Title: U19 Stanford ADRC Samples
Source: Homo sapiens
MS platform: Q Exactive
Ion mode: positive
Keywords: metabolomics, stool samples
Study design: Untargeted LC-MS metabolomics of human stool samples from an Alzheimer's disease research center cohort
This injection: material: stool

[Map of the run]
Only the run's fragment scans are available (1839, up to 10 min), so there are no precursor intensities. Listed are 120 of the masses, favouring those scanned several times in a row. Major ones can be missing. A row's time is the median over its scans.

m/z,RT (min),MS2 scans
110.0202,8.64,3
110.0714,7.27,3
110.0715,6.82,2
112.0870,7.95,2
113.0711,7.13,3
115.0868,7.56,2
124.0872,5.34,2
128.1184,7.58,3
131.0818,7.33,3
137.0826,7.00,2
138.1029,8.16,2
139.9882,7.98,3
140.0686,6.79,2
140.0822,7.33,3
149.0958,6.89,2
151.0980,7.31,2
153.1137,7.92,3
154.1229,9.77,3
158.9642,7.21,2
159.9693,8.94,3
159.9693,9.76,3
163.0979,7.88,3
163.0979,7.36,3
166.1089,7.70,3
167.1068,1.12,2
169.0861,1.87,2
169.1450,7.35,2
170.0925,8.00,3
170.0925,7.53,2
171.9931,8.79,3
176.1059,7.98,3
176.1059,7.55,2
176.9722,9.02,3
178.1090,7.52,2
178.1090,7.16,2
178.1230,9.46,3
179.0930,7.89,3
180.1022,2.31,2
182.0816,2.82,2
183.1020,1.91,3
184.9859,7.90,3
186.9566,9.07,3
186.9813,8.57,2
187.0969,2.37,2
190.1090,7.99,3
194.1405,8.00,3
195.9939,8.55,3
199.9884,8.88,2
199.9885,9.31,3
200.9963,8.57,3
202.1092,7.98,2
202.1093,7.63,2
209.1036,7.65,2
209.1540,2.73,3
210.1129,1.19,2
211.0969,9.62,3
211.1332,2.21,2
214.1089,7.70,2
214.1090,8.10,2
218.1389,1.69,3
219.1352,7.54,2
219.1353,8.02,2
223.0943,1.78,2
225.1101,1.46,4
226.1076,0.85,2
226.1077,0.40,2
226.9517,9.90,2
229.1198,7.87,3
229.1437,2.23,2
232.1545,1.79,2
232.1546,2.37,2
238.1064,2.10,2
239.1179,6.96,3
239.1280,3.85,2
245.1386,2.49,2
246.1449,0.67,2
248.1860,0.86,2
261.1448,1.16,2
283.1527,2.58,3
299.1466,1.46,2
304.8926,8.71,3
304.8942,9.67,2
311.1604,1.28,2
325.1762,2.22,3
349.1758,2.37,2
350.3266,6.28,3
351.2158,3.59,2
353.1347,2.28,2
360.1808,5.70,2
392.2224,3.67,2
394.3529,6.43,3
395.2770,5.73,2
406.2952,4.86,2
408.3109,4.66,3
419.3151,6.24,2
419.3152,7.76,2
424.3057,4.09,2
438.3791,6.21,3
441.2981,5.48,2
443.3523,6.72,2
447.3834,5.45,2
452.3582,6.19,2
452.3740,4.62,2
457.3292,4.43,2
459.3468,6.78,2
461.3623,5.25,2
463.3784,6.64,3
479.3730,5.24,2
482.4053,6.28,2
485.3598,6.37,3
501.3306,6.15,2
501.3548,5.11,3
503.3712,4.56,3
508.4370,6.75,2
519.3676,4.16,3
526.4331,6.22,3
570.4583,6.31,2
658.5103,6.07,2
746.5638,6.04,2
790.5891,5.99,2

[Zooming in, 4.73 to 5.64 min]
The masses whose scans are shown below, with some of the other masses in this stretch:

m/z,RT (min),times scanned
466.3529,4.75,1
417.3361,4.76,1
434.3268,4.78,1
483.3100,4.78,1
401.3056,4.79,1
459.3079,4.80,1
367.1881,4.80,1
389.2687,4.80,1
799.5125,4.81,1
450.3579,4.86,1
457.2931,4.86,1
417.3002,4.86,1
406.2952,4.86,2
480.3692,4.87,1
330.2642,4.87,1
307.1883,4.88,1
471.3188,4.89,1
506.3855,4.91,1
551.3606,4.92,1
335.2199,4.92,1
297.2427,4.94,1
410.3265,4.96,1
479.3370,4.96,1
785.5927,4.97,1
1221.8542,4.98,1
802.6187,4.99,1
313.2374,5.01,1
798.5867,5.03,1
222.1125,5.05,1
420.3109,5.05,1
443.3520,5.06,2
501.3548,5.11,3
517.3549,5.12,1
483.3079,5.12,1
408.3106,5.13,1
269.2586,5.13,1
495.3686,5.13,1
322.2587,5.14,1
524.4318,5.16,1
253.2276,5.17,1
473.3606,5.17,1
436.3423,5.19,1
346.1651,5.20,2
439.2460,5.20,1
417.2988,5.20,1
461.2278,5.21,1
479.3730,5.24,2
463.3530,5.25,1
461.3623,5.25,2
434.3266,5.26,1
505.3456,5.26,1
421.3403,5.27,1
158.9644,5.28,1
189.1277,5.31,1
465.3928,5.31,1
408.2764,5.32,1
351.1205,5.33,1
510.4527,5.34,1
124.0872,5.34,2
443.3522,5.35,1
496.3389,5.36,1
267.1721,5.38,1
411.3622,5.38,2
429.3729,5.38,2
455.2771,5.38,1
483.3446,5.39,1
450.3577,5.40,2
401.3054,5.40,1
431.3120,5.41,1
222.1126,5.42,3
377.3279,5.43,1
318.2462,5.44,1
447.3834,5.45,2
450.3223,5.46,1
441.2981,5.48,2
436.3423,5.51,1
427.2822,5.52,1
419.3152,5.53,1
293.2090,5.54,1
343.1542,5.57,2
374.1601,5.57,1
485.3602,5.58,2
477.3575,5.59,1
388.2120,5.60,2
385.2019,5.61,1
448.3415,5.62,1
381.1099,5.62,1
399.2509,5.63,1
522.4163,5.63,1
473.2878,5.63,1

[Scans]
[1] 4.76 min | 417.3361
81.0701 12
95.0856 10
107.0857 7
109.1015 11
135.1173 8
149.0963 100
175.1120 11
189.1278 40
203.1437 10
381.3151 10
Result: The ion is C27H45O3+. Class: Steroids and steroid derivatives.
Fragment ions: m/z 81.0701 C6H9+; m/z 95.0856 C7H11+; m/z 107.0857 C8H11+; m/z 109.1015 C8H13+; m/z 135.1173 C10H15+; m/z 149.0963 C10H13O+; m/z 175.1120 C12H15O+; m/z 189.1278 C13H17O+; m/z 203.1437 C14H19O+; m/z 381.3151 C27H41O+ loss of 2 H2O

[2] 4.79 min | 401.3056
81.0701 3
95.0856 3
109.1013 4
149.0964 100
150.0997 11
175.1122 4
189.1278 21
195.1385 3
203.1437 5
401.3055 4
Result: The ion is C26H41O3+.
Fragment ions: m/z 149.0964 C10H13O+; m/z 175.1122 C12H15O+; m/z 189.1278 C13H17O+; m/z 203.1437 C14H19O+; m/z 401.3055 C26H41O3+ (precursor)

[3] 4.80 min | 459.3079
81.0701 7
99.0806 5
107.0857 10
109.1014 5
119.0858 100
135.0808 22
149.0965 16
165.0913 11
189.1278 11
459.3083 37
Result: By mass alone: 149.0965 C10H13O+, 135.0808 C9H11O+, 119.0858 C9H11+, 109.1014 C8H13+, 107.0857 C8H11+, 99.0806 C6H11O+, 81.0701 C6H9+. Tentative formulas, best first: C26H44NaO5+ 0.39; C23H43N2O7+ 0.22.

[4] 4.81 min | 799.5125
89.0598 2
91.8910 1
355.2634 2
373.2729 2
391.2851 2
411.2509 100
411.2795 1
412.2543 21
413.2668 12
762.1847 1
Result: The ion is C48H72NaO8+. Class: Steroids and steroid derivatives.
Fragment ions: m/z 411.2509 C24H36NaO4+; m/z 413.2668 C24H38NaO4+

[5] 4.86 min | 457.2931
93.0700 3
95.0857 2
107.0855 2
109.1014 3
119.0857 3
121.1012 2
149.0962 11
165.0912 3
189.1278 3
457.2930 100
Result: By mass alone: 149.0962 C10H13O+, 121.1012 C9H13+, 119.0857 C9H11+, 109.1014 C8H13+, 107.0855 C8H11+, 95.0857 C7H11+, 93.0700 C7H9+.

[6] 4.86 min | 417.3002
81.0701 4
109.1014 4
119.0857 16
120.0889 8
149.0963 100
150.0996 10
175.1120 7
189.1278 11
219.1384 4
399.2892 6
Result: Tentative composition C26H41O4+.
Fragment ions: m/z 119.0857 C9H11+; m/z 149.0963 C10H13O+; m/z 175.1120 C12H15O+; m/z 189.1278 C13H17O+; m/z 399.2892 C26H39O3+ loss of H2O

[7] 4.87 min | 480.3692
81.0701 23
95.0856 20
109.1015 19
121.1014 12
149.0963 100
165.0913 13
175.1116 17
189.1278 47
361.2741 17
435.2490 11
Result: Tentative composition C28H50NO5+.
Fragment ions: m/z 81.0701 C6H9+; m/z 95.0856 C7H11+; m/z 109.1015 C8H13+; m/z 121.1014 C9H13+; m/z 149.0963 C10H13O+; m/z 165.0913 C10H13O2+; m/z 175.1116 C12H15O+; m/z 189.1278 C13H17O+; m/z 361.2741 C23H37O3+

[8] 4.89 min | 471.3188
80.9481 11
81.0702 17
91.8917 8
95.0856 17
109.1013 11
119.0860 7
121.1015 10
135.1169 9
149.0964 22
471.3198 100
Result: By mass alone: 149.0964 C10H13O+, 135.1169 C10H15+, 121.1015 C9H13+, 119.0860 C9H11+, 109.1013 C8H13+, 95.0856 C7H11+, 81.0702 C6H9+.

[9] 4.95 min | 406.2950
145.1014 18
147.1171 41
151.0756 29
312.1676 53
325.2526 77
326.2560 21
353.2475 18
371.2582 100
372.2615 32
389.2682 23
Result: Likely formula C24H36O4 ([M+NH4]+, ion C24H40NO4+). Class: Steroids and steroid derivatives.
Candidates for C24H36O4 [M+NH4]+, with the chance of each: 3,12-Diketocholanic acid, CC(CCC(=O)O)C1CCC2C3CCC4CC(=O)CCC4(C)C3CC(=O)C12C, p=0.45; 3,7-Diketocholanic acid, CC(CCC(=O)O)C1CCC2C3C(=O)CC4CC(=O)CCC4(C)C3CCC12C, p=0.07; none of these, p=0.48
Fragment ions: m/z 145.1014 C11H13+; m/z 147.1171 C11H15+; m/z 151.0756 C9H11O2+; m/z 325.2526 C23H33O+; m/z 353.2475 C24H33O2+ loss of 2 H2O + NH3; m/z 371.2582 C24H35O3+ loss of H2O + NH3; m/z 389.2682 C24H37O4+ loss of NH3

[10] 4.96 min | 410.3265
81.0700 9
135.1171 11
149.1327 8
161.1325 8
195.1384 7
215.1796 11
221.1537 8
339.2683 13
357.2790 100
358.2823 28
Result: Putatively Deoxycholic acid (C24H40O4, [M+NH4]+): CC(CCC(=O)O)C1CCC2C3CCC4CC(O)CCC4(C)C3CC(O)C12C The spectrum does not separate it from ChenoDeoxyCholic acid (CC(CCC(=O)O)C1CCC2C3C(O)CC4CC(O)CCC4(C)C3CCC12C).
Fragment ions: m/z 81.0700 C6H9+; m/z 135.1171 C10H15+; m/z 149.1327 C11H17+; m/z 161.1325 C12H17+; m/z 195.1384 C12H19O2+; m/z 215.1796 C16H23+; m/z 221.1537 C14H21O2+; m/z 339.2683 C24H35O+; m/z 357.2790 C24H37O2+ loss of 2 H2O + NH3

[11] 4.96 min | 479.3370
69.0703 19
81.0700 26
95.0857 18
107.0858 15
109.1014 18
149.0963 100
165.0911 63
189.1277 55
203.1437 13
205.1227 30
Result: The ion is C28H47O6+.
Fragment ions: m/z 69.0703 C5H9+; m/z 81.0700 C6H9+; m/z 95.0857 C7H11+; m/z 107.0858 C8H11+; m/z 109.1014 C8H13+; m/z 149.0963 C10H13O+; m/z 165.0911 C10H13O2+; m/z 189.1277 C13H17O+; m/z 203.1437 C14H19O+; m/z 205.1227 C13H17O2+

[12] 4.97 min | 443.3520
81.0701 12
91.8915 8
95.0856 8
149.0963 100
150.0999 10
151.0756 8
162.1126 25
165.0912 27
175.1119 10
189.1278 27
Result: The ion is C29H47O3+.
Fragment ions: m/z 81.0701 C6H9+; m/z 95.0856 C7H11+; m/z 149.0963 C10H13O+; m/z 151.0756 C9H11O2+; m/z 165.0912 C10H13O2+; m/z 175.1119 C12H15O+; m/z 189.1278 C13H17O+

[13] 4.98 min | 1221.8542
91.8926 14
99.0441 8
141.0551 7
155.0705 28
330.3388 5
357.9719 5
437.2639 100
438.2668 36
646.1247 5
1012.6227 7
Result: By mass alone: 155.0705 C8H11O3+, 141.0551 C7H9O3+, 99.0441 C5H7O2+.

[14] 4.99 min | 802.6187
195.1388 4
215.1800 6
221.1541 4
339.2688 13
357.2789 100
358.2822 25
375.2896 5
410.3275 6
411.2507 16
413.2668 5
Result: Comes out with scan 10, and together they fit one molecule, C24H40O4, as [M+NH4]+ there and [2M+NH4]+ here. So this ion is probably C48H84NO8+.
Fragment ions: m/z 215.1800 C16H23+; m/z 221.1541 C14H21O2+; m/z 339.2688 C24H35O+; m/z 357.2789 C24H37O2+; m/z 375.2896 C24H39O3+; m/z 410.3275 C24H44NO4+

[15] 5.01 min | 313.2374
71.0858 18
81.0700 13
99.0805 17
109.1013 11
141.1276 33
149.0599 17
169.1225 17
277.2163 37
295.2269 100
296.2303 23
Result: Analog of FA 18:2;O; mass difference +15.9949, +O. Ion C18H33O4+, neutral C18H32O4. The scaffold is a hypothesis.
Fragment ions: m/z 71.0858 C5H11+; m/z 81.0700 C6H9+; m/z 99.0805 C6H11O+; m/z 109.1013 C8H13+; m/z 169.1225 C10H17O2+; m/z 277.2163 C18H29O2+ loss of 2 H2O; m/z 295.2269 C18H31O3+ loss of H2O

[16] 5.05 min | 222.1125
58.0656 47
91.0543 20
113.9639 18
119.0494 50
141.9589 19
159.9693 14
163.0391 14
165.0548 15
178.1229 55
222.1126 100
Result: The ion is C12H16NO3+.
Fragment ions: m/z 58.0656 C3H8N+; m/z 91.0543 C7H7+; m/z 119.0494 C8H7O+; m/z 163.0391 C9H7O3+ loss of C3H9N; m/z 165.0548 C9H9O3+ loss of C3H7N; m/z 178.1229 C11H16NO+ loss of CO2; m/z 222.1126 C12H16NO3+ (precursor)

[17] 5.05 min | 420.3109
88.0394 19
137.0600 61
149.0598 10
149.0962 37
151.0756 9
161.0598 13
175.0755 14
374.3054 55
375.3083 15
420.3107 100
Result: Likely formula C25H41NO4 ([M+H]+, ion C25H42NO4+).
Fragment ions: m/z 88.0394 C3H6NO2+; m/z 137.0600 C8H9O2+; m/z 149.0598 C9H9O2+; m/z 149.0962 C10H13O+; m/z 151.0756 C9H11O2+; m/z 161.0598 C10H9O2+; m/z 175.0755 C11H11O2+; m/z 374.3054 C24H40NO2+ loss of CH2O2; m/z 420.3107 C25H42NO4+ (precursor)

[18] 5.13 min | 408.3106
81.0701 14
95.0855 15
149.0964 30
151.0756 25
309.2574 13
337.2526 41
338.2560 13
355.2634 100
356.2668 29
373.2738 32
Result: Likely formula C24H38O4 ([M+NH4]+, ion C24H42NO4+). Class: Steroids and steroid derivatives.
Candidates for C24H38O4 [M+NH4]+, with the chance of each: 3a,7k-chenodeoxy-cholic-acid, CC(CCC(=O)O)C1CCC2C3C(=O)CC4CC(O)CCC4(C)C3CCC12C, p=0.23; CC(CCC(=O)O)C1CCC2C3CC(=O)C4CC(O)CCC4(C)C3CCC12C, p=0.10; Apocholic acid, CC(CCC(=O)O)C1CCC2=C3CCC4CC(O)CCC4(C)C3CC(O)C21C, p=0.09; none of these, p=0.58
Fragment ions: m/z 81.0701 C6H9+; m/z 95.0855 C7H11+; m/z 149.0964 C10H13O+; m/z 151.0756 C9H11O2+; m/z 309.2574 C23H33+; m/z 337.2526 C24H33O+; m/z 355.2634 C24H35O2+ loss of 2 H2O + NH3; m/z 373.2738 C24H37O3+ loss of H2O + NH3

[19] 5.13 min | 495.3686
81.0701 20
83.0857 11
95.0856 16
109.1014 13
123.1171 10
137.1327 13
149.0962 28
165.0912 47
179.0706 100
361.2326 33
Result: Likely formula C29H50O6 ([M+H]+, ion C29H51O6+).
Fragment ions: m/z 81.0701 C6H9+; m/z 83.0857 C6H11+; m/z 95.0856 C7H11+; m/z 109.1014 C8H13+; m/z 123.1171 C9H15+; m/z 137.1327 C10H17+; m/z 149.0962 C10H13O+; m/z 165.0912 C10H13O2+; m/z 179.0706 C10H11O3+

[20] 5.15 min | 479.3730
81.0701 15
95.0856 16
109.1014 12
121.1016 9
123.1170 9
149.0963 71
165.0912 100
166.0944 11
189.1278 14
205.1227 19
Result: The ion is C29H51O5+. Class: Prenol lipids.
Fragment ions: m/z 81.0701 C6H9+; m/z 95.0856 C7H11+; m/z 109.1014 C8H13+; m/z 121.1016 C9H13+; m/z 123.1170 C9H15+; m/z 149.0963 C10H13O+; m/z 165.0912 C10H13O2+; m/z 189.1278 C13H17O+; m/z 205.1227 C13H17O2+

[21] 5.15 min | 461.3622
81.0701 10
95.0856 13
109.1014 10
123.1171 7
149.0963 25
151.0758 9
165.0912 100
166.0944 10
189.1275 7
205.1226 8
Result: The ion is C29H49O4+. Class: Prenol lipids.
Fragment ions: m/z 81.0701 C6H9+; m/z 95.0856 C7H11+; m/z 109.1014 C8H13+; m/z 123.1171 C9H15+; m/z 149.0963 C10H13O+; m/z 151.0758 C9H11O2+; m/z 165.0912 C10H13O2+; m/z 189.1275 C13H17O+; m/z 205.1226 C13H17O2+

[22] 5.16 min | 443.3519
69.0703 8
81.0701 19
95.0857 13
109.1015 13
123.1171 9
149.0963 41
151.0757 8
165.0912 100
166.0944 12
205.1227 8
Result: The ion is C29H47O3+. Class: Prenol lipids.
Fragment ions: m/z 69.0703 C5H9+; m/z 81.0701 C6H9+; m/z 95.0857 C7H11+; m/z 109.1015 C8H13+; m/z 123.1171 C9H15+; m/z 149.0963 C10H13O+; m/z 151.0757 C9H11O2+; m/z 165.0912 C10H13O2+; m/z 205.1227 C13H17O2+

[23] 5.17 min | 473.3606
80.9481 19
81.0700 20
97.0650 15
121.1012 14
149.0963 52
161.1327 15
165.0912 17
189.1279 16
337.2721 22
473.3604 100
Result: By mass alone: 161.1327 C12H17+, 149.0963 C10H13O+, 121.1012 C9H13+, 97.0650 C6H9O+, 81.0700 C6H9+. Tentative formulas, best first: C28H50NaO4+ 0.11.

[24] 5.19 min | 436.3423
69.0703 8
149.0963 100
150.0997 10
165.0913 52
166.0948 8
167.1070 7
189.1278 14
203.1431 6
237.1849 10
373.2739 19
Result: The ion is C26H46NO4+.
Fragment ions: m/z 69.0703 C5H9+; m/z 149.0963 C10H13O+; m/z 165.0913 C10H13O2+; m/z 167.1070 C10H15O2+; m/z 189.1278 C13H17O+; m/z 203.1431 C14H19O+; m/z 237.1849 C15H25O2+; m/z 373.2739 C24H37O3+

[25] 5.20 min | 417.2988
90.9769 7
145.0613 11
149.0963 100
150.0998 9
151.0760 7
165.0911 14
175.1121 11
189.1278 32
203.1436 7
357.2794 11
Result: By mass alone: 151.0760 C9H11O2+, 149.0963 C10H13O+, 145.0613 C5H9N2O3+. Tentative formulas, best first: C26H41O4+ 0.19.

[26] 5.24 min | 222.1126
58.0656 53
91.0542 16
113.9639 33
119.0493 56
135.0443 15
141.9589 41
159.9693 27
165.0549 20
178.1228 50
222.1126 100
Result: The ion is C12H16NO3+.
Fragment ions: m/z 58.0656 C3H8N+; m/z 91.0542 C7H7+; m/z 119.0493 C8H7O+; m/z 135.0443 C8H7O2+ loss of C4H9NO; m/z 165.0549 C9H9O3+ loss of C3H7N; m/z 178.1228 C11H16NO+ loss of CO2; m/z 222.1126 C12H16NO3+ (precursor)

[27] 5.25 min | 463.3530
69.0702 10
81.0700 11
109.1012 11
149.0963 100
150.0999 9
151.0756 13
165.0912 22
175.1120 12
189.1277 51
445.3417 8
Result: Formula C27H46N2O4 ([M+H]+), rings plus double bonds: 6. No structure assigned.
Fragment ions: m/z 69.0702 C5H9+; m/z 81.0700 C6H9+; m/z 109.1012 C8H13+; m/z 149.0963 C10H13O+; m/z 151.0756 C9H11O2+; m/z 165.0912 C10H13O2+; m/z 175.1120 C12H15O+; m/z 189.1277 C13H17O+; m/z 445.3417 C27H45N2O3+ loss of H2O

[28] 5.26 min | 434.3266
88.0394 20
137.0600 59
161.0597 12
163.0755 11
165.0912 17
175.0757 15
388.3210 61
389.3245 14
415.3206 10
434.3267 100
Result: The ion is C26H44NO4+.
Fragment ions: m/z 88.0394 C3H6NO2+; m/z 137.0600 C8H9O2+; m/z 161.0597 C10H9O2+; m/z 163.0755 C10H11O2+; m/z 165.0912 C10H13O2+; m/z 175.0757 C11H11O2+; m/z 388.3210 C25H42NO2+ loss of CH2O2; m/z 434.3267 C26H44NO4+ (precursor)

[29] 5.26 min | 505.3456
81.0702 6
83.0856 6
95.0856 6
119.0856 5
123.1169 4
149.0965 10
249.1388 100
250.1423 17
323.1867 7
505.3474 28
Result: By mass alone: 149.0965 C10H13O+, 119.0856 C9H11+, 95.0856 C7H11+, 83.0856 C6H11+, 81.0702 C6H9+.

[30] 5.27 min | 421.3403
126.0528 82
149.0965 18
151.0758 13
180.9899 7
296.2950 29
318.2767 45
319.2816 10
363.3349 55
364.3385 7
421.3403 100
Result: [M+Na]+ of C23H46N2O3; a weak lead is pendecamaine, CCCCCCCCCCCCCCCC(=O)NCCC[N+](C)(C)CC(=O)[O-] or something close to it. Class: Carboxylic acids and derivatives.
Fragment ions: m/z 126.0528 C4H9NNaO2+; m/z 149.0965 C10H13O+; m/z 151.0758 C9H11O2+; m/z 296.2950 C19H38NO+; m/z 318.2767 C19H37NNaO+; m/z 363.3349 C21H44N2NaO+ loss of C2H2O2; m/z 421.3403 C23H46N2NaO3+ (precursor)

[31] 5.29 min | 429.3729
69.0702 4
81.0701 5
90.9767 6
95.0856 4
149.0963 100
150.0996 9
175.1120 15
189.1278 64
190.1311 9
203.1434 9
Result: The ion is C29H49O2+. Class: Prenol lipids.
Fragment ions: m/z 81.0701 C6H9+; m/z 149.0963 C10H13O+; m/z 175.1120 C12H15O+; m/z 189.1278 C13H17O+; m/z 203.1434 C14H19O+

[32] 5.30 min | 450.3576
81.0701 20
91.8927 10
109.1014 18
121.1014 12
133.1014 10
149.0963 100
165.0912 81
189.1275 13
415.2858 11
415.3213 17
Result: Likely formula C27H44O4 ([M+NH4]+, ion C27H48NO4+).
Candidates for C27H44O4 [M+NH4]+, with the chance of each: Cc1c(C)c2c(c(C)c1O)CCC(C)(CCCC(C)CCCC(C)CCCC(=O)O)O2, p=0.43; CC(=O)Oc1c(C)c(C)c2c(c1C)CCC(C)(CCCCCCCCCCCCO)O2, p=0.06; CC(=O)CCC(C)CCCC(C)CCCC(C)(O)CCC1=C(C)C(=O)C(C)=C(C)C1=O, p=0.05; Cc1cc(O)cc2c1OC(C)(CCCC(C)CCCC(C)CCCC(C)C(=O)O)CC2, p=0.04; none of these, p=0.42
Fragment ions: m/z 81.0701 C6H9+; m/z 109.1014 C8H13+; m/z 121.1014 C9H13+; m/z 133.1014 C10H13+; m/z 149.0963 C10H13O+; m/z 165.0912 C10H13O2+; m/z 189.1275 C13H17O+; m/z 415.3213 C27H43O3+ loss of H2O + NH3

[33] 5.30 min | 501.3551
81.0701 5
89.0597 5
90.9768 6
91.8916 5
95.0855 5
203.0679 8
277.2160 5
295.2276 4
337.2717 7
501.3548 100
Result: Likely formula C29H50O5 ([M+Na]+, ion C29H50NaO5+). Class: Prenol lipids. Another ion of the same compound would help confirm this.
Fragment ions: m/z 81.0701 C6H9+; m/z 95.0855 C7H11+; m/z 203.0679 C10H12NaO3+; m/z 277.2160 C18H29O2+; m/z 295.2276 C18H31O3+; m/z 337.2717 C19H38NaO3+; m/z 501.3548 C29H50NaO5+ (precursor)

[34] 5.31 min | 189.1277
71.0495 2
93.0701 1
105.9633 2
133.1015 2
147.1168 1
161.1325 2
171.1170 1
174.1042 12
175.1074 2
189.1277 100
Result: The ion is C13H17O+. Possibly formed in the source.
Fragment ions: m/z 71.0495 C4H7O+; m/z 93.0701 C7H9+ loss of C6H8O; m/z 133.1015 C10H13+ loss of C3H4O; m/z 147.1168 C11H15+ loss of C2H2O; m/z 161.1325 C12H17+ loss of CO; m/z 171.1170 C13H15+ loss of H2O; m/z 174.1042 C12H14O+•; m/z 189.1277 C13H17O+ (precursor)

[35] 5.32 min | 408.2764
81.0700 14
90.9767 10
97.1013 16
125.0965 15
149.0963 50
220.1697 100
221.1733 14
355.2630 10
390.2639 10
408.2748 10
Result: By mass alone: 149.0963 C10H13O+, 125.0965 C8H13O+, 97.1013 C7H13+, 81.0700 C6H9+.

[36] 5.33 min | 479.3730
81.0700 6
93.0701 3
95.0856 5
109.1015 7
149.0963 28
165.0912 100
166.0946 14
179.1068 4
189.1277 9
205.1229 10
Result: The ion is C29H51O5+. Class: Prenol lipids.
Fragment ions: m/z 81.0700 C6H9+; m/z 95.0856 C7H11+; m/z 109.1015 C8H13+; m/z 149.0963 C10H13O+; m/z 165.0912 C10H13O2+; m/z 189.1277 C13H17O+; m/z 205.1229 C13H17O2+

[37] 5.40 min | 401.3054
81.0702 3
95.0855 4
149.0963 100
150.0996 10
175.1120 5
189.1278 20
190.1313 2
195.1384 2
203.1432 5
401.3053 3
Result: The ion is C26H41O3+.
Fragment ions: m/z 149.0963 C10H13O+; m/z 175.1120 C12H15O+; m/z 189.1278 C13H17O+; m/z 203.1432 C14H19O+; m/z 401.3053 C26H41O3+ (precursor)

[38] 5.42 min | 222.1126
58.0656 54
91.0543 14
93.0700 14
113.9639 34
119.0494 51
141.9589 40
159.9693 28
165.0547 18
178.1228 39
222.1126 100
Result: The ion is C12H16NO3+.
Fragment ions: m/z 58.0656 C3H8N+; m/z 91.0543 C7H7+; m/z 93.0700 C7H9+; m/z 119.0494 C8H7O+; m/z 165.0547 C9H9O3+ loss of C3H7N; m/z 178.1228 C11H16NO+ loss of CO2; m/z 222.1126 C12H16NO3+ (precursor)

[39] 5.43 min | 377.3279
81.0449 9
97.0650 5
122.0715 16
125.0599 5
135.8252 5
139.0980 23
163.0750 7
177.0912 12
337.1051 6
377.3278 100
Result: By mass alone: 139.0980 C6H11N4+, 125.0599 C7H9O2+, 122.0715 C6H8N3+, 97.0650 C6H9O+, 81.0449 C4H5N2+.

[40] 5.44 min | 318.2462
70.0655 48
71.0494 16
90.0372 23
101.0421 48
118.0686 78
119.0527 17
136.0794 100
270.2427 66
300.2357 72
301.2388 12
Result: Likely formula C17H35NO2S ([M+H]+, ion C17H36NO2S+).
Candidates for C17H35NO2S [M+H]+, with the chance of each: N-(1-hydroxy-4-methylsulfanylbutan-2-yl)dodecanamide, CCCCCCCCCCCC(=O)NC(CO)CCSC, p=0.23; none of these, p=0.77
Fragment ions: m/z 70.0655 C4H8N+; m/z 71.0494 C4H7O+; m/z 90.0372 C3H8NS+; m/z 101.0421 C5H9S+; m/z 118.0686 C5H12NS+; m/z 119.0527 C5H11OS+; m/z 136.0794 C5H14NOS+; m/z 270.2427 C16H32NO2+ loss of CH4S; m/z 300.2357 C17H34NOS+ loss of H2O

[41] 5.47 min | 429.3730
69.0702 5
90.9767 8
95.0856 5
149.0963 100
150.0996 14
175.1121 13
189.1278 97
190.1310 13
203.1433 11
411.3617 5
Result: The ion is C29H49O2+. Class: Prenol lipids.
Fragment ions: m/z 69.0702 C5H9+; m/z 95.0856 C7H11+; m/z 149.0963 C10H13O+; m/z 175.1121 C12H15O+; m/z 189.1278 C13H17O+; m/z 203.1433 C14H19O+; m/z 411.3617 C29H47O+ loss of H2O

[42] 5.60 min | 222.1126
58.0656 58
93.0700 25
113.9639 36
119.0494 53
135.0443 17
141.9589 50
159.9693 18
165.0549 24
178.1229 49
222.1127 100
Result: The ion is C12H16NO3+.
Fragment ions: m/z 58.0656 C3H8N+; m/z 93.0700 C7H9+; m/z 119.0494 C8H7O+; m/z 135.0443 C8H7O2+ loss of C4H9NO; m/z 165.0549 C9H9O3+ loss of C3H7N; m/z 178.1229 C11H16NO+ loss of CO2; m/z 222.1127 C12H16NO3+ (precursor)

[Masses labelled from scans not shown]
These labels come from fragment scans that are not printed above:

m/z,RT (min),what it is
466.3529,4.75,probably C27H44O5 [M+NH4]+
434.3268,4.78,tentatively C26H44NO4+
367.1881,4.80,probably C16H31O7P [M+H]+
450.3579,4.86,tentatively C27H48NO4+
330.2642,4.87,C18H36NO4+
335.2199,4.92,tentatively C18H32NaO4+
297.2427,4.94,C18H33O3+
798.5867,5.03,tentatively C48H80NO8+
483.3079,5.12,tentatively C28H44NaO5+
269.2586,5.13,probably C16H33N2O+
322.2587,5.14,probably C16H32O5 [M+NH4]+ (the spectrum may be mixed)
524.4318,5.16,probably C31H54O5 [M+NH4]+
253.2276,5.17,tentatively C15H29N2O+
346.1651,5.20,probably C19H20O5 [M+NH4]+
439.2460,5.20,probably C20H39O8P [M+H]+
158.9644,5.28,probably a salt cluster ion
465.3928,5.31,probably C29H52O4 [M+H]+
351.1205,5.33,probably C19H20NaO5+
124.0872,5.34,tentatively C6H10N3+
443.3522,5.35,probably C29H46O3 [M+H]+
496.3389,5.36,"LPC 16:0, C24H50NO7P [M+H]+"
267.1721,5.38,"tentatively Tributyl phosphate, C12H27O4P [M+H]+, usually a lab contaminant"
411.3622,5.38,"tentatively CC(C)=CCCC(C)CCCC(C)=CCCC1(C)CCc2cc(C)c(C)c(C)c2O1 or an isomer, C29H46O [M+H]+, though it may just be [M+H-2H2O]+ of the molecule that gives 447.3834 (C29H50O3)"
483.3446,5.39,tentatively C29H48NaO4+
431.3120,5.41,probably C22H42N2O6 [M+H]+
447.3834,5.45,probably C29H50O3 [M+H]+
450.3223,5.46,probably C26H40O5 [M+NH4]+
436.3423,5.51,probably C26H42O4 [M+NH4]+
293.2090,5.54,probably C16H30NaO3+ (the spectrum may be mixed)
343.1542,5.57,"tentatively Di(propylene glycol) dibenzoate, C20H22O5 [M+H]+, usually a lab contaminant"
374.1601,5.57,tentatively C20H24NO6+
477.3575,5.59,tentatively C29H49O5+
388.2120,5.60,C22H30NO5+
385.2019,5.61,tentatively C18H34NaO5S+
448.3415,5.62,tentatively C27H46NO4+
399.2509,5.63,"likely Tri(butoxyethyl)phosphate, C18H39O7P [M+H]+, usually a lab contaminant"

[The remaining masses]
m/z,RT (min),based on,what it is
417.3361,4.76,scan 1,C27H45O3+
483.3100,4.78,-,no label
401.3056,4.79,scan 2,C26H41O3+
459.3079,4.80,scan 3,no label
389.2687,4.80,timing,probably [M+H]+ of the molecule that gives 406.2952 (C24H36O4)
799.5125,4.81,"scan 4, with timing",probably [2M+Na]+ of the molecule that gives 406.2952 (C24H36O4)
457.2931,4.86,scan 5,no label
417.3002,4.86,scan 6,tentatively C26H41O4+
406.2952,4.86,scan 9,probably C24H36O4 [M+NH4]+
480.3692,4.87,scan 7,tentatively C28H50NO5+
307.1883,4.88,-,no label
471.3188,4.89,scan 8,no label
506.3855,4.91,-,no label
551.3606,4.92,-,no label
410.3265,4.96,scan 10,"putatively Deoxycholic acid or an isomer, C24H40O4 [M+NH4]+"
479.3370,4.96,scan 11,C28H47O6+
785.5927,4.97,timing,probably [2M+H]+ of the molecule that gives 410.3265 (putatively Deoxycholic acid or an isomer)
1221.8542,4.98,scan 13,no label
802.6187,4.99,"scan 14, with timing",probably [2M+NH4]+ of the molecule that gives 410.3265 (putatively Deoxycholic acid or an isomer)
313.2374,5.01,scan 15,C18H33O4+
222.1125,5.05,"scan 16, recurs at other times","C12H16NO3+ (perhaps background, or a peak's tail)"
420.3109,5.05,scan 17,probably C25H41NO4 [M+H]+
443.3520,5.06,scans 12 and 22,C29H47O3+
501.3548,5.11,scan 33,probably C29H50O5 [M+Na]+
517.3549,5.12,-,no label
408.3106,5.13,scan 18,probably C24H38O4 [M+NH4]+
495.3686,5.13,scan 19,probably C29H50O6 [M+H]+
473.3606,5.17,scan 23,no label
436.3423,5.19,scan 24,C26H46NO4+
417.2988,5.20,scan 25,no label
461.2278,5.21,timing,probably [M+Na]+ of the molecule that gives 439.2460 (C20H39O8P)
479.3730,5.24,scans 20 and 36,C29H51O5+
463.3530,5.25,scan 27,probably C27H46N2O4 [M+H]+
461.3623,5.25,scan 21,C29H49O4+
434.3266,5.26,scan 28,C26H44NO4+
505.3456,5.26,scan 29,no label
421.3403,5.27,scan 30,"tentatively pendecamaine or an isomer, C23H46N2O3 [M+Na]+, usually a lab contaminant"
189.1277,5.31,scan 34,C13H17O+
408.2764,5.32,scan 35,no label
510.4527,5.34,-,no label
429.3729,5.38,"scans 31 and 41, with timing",probably [M+H-H2O]+ of the molecule that gives 447.3834 (C29H50O3)
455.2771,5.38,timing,probably [M+Na]+ of the molecule that gives 450.3223 (C26H40O5)
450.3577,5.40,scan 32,probably C27H44O4 [M+NH4]+
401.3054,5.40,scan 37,C26H41O3+
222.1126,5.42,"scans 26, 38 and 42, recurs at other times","C12H16NO3+ (perhaps background, or a peak's tail)"
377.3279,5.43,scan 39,no label
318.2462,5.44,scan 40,probably C17H35NO2S [M+H]+
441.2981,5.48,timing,probably [M+Na]+ of the molecule that gives 436.3423 (C26H42O4)
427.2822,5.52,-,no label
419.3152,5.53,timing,probably [M+H]+ of the molecule that gives 436.3423 (C26H42O4)
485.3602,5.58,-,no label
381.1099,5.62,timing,"probably [M+K]+ of the molecule that gives 343.1542 (tentatively Di(propylene glycol) dibenzoate), usually a lab contaminant"
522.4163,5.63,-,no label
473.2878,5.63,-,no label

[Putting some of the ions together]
- At 4.86 min, 3 masses probably come from one molecule, C24H36O4: 406.2952 [M+NH4]+, 389.2687 [M+H]+ and 799.5125 [2M+Na]+.
- At 4.96 min, 3 masses probably come from one molecule, putatively Deoxycholic acid or an isomer (C24H40O4): 410.3265 [M+NH4]+, 785.5927 [2M+H]+ and 802.6187 [2M+NH4]+.
- At 5.20 min, 2 masses probably come from one molecule, C20H39O8P: 439.2460 [M+H]+ and 461.2278 [M+Na]+.
- At 5.45 min, 2 masses probably come from one molecule, C29H50O3: 447.3834 [M+H]+ and 429.3729 [M+H-H2O]+.
- At 5.46 min, 2 masses probably come from one molecule, C26H40O5: 450.3223 [M+NH4]+ and 455.2771 [M+Na]+.
- At 5.51 min, 3 masses probably come from one molecule, C26H42O4: 436.3423 [M+NH4]+, 419.3152 [M+H]+ and 441.2981 [M+Na]+.
- At 5.57 min, 2 masses probably come from one molecule, tentatively Di(propylene glycol) dibenzoate (C20H22O5), usually a lab contaminant: 343.1542 [M+H]+ and 381.1099 [M+K]+.